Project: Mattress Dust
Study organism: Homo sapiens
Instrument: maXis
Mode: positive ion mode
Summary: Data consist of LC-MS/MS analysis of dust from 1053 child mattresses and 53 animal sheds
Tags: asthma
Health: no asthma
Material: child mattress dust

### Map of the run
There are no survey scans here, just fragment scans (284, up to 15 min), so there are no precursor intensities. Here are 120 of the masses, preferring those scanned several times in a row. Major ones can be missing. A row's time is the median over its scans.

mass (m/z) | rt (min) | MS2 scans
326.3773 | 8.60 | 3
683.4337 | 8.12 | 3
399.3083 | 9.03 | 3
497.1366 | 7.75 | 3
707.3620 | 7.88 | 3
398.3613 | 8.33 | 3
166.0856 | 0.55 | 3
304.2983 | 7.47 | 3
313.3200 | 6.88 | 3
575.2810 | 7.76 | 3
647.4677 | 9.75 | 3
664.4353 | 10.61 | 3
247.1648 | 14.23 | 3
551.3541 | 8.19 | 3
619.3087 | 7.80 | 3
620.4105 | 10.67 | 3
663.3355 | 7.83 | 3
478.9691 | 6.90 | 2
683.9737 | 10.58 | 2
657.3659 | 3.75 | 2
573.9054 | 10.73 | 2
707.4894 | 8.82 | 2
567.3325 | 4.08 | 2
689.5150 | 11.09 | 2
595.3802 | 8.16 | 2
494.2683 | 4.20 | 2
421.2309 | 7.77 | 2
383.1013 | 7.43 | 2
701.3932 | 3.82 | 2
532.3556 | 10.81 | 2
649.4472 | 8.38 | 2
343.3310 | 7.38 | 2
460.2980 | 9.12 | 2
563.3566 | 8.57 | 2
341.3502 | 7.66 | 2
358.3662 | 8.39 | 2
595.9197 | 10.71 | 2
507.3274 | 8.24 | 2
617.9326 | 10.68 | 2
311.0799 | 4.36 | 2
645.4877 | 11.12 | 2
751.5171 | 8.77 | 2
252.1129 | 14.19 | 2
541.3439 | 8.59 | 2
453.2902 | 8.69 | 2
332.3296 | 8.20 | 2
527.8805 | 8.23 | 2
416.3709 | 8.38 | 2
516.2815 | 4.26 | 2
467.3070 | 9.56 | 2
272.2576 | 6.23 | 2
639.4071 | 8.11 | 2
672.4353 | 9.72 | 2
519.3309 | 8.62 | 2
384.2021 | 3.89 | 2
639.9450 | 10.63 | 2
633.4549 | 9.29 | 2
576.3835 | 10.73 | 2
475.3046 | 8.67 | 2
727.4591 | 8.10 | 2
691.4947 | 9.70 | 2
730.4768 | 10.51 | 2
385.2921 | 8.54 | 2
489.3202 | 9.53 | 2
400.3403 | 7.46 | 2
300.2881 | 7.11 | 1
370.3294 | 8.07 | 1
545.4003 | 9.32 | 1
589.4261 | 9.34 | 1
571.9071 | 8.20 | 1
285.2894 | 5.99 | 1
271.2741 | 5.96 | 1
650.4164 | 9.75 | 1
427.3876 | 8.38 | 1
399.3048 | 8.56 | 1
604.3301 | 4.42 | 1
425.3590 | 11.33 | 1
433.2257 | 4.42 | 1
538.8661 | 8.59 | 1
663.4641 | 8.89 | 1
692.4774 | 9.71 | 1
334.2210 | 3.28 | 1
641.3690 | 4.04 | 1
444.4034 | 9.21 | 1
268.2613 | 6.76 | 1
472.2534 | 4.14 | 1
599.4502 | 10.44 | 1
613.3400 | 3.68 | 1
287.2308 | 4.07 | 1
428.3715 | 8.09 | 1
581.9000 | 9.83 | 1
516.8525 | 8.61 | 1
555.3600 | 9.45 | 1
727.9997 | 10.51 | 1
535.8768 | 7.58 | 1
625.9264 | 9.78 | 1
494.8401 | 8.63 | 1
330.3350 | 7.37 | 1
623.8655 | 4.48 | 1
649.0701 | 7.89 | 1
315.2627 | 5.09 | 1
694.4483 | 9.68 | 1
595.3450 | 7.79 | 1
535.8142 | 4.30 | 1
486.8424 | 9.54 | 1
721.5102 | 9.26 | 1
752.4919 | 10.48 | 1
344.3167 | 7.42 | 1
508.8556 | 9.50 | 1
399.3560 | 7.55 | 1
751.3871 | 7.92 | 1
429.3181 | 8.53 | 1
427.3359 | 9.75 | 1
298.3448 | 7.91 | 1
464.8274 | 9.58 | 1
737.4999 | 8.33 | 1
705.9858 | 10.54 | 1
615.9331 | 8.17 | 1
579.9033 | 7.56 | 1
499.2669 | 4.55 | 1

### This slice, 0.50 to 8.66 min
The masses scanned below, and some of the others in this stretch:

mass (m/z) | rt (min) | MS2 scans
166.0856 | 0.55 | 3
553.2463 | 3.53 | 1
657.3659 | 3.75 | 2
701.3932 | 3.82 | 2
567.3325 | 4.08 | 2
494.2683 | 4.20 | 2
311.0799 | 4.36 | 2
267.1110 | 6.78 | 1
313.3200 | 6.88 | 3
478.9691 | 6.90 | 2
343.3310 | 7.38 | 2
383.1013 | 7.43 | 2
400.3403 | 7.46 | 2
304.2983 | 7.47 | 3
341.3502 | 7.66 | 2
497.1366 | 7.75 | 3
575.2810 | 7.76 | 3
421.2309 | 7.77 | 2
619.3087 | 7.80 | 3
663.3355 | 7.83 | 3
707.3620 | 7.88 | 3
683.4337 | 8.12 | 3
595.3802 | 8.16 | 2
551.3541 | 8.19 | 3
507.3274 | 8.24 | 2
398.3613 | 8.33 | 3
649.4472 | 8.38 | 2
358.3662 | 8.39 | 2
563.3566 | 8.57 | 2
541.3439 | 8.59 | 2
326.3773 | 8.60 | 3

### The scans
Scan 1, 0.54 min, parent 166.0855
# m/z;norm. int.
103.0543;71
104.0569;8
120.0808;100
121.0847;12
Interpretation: C9H11NO2, seen as [M+H]+; assigned to Phenylalanine, NC(Cc1ccccc1)C(=O)O. Class: Carboxylic acids and derivatives.
Candidates for C9H11NO2 [M+H]+, with the chance of each: 0.93 Phenylalanine, NC(Cc1ccccc1)C(=O)O | 0.07 not listed
Peaks: 120.0808 C8H10N+ phenylalanine immonium | 103.0543 C8H7+

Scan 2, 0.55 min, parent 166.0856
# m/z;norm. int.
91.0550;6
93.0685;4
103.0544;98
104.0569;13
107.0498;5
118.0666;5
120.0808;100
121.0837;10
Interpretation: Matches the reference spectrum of Phenylalanine. Formula C9H11NO2, ion [M+H]+, structure NC(Cc1ccccc1)C(=O)O. Compound class: Organic acids and derivatives > Carboxylic acids and derivatives.
Peaks: 120.0808 C8H10N+ phenylalanine immonium | 118.0666 C8H8N+ | 107.0498 C7H7O+ | 103.0544 C8H7+ | 93.0685 C7H9+ from *Cc1ccccc1 | 91.0550 C7H7+ benzyl/tropylium

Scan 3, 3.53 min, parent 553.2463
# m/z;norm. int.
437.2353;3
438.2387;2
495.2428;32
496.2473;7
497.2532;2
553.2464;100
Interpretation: Tentative formulas, best first: C32H38KN2O4+ 0.16.

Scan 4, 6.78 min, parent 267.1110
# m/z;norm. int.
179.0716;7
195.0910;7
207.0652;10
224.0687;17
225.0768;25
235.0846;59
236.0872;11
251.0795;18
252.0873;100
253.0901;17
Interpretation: Likely metal adduct ion.

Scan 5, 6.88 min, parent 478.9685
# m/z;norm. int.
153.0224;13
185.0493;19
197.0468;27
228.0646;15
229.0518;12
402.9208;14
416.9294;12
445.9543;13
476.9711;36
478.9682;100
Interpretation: Unknown.

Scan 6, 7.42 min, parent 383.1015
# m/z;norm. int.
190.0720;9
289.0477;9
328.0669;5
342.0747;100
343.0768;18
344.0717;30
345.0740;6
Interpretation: Ion formula C18H16ClN6O2+; adduct and structure open. Class: Benzene and substituted derivatives.
Peaks: 342.0747 C16H13ClN5O2+ | 289.0477 C13H10ClN4O2+

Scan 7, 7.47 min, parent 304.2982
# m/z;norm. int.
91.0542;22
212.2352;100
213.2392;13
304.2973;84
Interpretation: [M]+ of C21H38N: Benzododecinium, CCCCCCCCCCCC[N+](C)(C)Cc1ccccc1, or an isomer much like it. Class: Benzene and substituted derivatives.
Peaks: 304.2973 precursor | 212.2352 C14H30N+ | 91.0542 C7H7+

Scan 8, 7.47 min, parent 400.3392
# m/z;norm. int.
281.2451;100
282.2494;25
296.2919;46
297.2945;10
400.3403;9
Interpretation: Ion formula C23H46NO4+; adduct and structure open.
Peaks: 400.3403 precursor | 296.2919 C19H38NO+ | 281.2451 C18H33O2+

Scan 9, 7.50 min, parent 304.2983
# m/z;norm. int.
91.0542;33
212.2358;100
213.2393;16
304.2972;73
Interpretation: [M]+ of C21H38N: Benzododecinium, CCCCCCCCCCCC[N+](C)(C)Cc1ccccc1, or an isomer much like it. Class: Benzene and substituted derivatives.
Peaks: 304.2972 precursor | 212.2358 C14H30N+ | 91.0542 C7H7+

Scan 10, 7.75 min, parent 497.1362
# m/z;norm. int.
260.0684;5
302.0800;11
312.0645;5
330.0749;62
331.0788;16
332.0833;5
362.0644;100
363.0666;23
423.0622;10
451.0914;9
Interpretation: [M+H]+ of C25H24N2O7S, probably CCOCCCNS(=O)(=O)c1ccc(Oc2cc(O)c3c(c2N)C(=O)c2ccccc2C3=O)cc1. Class: Anthracenes.
Candidates for C25H24N2O7S [M+H]+, with the chance of each: 0.71 CCOCCCNS(=O)(=O)c1ccc(Oc2cc(O)c3c(c2N)C(=O)c2ccccc2C3=O)cc1 | 0.29 not listed
Peaks: 451.0914 C23H19N2O6S+ | 423.0622 C21H15N2O6S+ | 330.0749 C20H12NO4+ from *c1ccc(Oc2cc(O)c3c(c2N)C(=O)c2ccccc2C3=O)cc1 | 302.0800 C19H12NO3+ | 260.0684 C17H10NO2+

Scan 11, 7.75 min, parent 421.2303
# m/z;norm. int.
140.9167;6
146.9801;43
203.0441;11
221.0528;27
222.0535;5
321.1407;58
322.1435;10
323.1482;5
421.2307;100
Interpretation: Likely formula C18H39O7P ([M+Na]+, ion C18H39NaO7P+). Class: Organic phosphoric acids and derivatives.
Candidates for C18H39O7P [M+Na]+, with the chance of each: 0.17 Tri(butoxyethyl)phosphate, CCCCOCCOP(=O)(OCCOCCCC)OCCOCCCC | 0.83 not listed
Peaks: 421.2307 precursor | 321.1407 C12H27NaO6P+ | 203.0441 C6H13NaO4P+ | 146.9801 C2H5NaO4P+

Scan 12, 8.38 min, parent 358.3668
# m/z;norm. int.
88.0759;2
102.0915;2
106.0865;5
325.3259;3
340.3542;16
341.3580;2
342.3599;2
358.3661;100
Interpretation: Ion formula C22H48NO2+; adduct and structure open.
Peaks: 358.3661 precursor | 340.3542 C22H46NO+

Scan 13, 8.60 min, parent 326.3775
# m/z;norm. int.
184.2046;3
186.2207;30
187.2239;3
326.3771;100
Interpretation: [M]+ of C22H48N: Didecyl-dimethylammonium, CCCCCCCCCC[N+](C)(C)CCCCCCCCCC, or an isomer much like it. Class: Organonitrogen compounds.
Peaks: 326.3771 precursor | 186.2207 C12H28N+ | 184.2046 C12H26N+

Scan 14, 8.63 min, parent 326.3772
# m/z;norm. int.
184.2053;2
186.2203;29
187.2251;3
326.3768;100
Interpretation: [M]+ of C22H48N: Didecyl-dimethylammonium, CCCCCCCCCC[N+](C)(C)CCCCCCCCCC, or an isomer much like it. Class: Organonitrogen compounds.
Peaks: 326.3768 precursor | 186.2203 C12H28N+ | 184.2053 C12H26N+

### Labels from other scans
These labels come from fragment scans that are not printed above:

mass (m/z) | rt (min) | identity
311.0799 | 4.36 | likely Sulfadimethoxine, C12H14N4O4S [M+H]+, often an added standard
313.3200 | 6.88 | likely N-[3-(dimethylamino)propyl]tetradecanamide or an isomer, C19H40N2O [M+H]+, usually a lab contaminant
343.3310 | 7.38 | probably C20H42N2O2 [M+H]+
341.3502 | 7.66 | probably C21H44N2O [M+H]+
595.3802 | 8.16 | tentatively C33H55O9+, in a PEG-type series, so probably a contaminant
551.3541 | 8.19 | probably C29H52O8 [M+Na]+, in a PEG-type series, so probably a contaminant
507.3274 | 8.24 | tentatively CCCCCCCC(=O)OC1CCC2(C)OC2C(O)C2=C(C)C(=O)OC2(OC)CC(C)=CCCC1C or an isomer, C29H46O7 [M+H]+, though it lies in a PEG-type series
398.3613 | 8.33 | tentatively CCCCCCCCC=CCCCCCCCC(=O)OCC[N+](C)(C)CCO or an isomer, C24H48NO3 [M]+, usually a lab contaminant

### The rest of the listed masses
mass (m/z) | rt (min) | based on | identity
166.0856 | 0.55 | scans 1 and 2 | Phenylalanine, C9H11NO2 [M+H]+
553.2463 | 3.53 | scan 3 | unassigned
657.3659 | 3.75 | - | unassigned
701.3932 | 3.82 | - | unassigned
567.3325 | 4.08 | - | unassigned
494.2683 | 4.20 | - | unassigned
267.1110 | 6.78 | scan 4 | probably a metal adduct ion
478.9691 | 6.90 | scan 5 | unassigned
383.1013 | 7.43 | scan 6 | C18H16ClN6O2+
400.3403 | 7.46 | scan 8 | C23H46NO4+
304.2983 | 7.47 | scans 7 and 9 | Benzododecinium or an isomer, C21H38N [M]+, usually a lab contaminant
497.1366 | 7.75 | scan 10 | likely CCOCCCNS(=O)(=O)c1ccc(Oc2cc(O)c3c(c2N)C(=O)c2ccccc2C3=O)cc1, C25H24N2O7S [M+H]+
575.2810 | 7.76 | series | probably a PEG-type polymer or detergent, one of a series with steps of C2H4O
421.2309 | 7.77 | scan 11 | probably C18H39O7P [M+Na]+
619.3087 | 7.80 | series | probably a PEG-type polymer or detergent, one of a series with steps of C2H4O
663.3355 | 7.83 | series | probably a PEG-type polymer or detergent, one of a series with steps of C2H4O
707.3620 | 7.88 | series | probably a PEG-type polymer or detergent, one of a series with steps of C2H4O
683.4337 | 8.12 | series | probably a PEG-type polymer or detergent, one of a series with steps of C2H4O
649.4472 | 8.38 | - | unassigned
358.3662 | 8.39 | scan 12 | C22H48NO2+
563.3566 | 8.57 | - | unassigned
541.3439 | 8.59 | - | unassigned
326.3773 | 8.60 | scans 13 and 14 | Didecyl-dimethylammonium or an isomer, C22H48N [M]+, usually a lab contaminant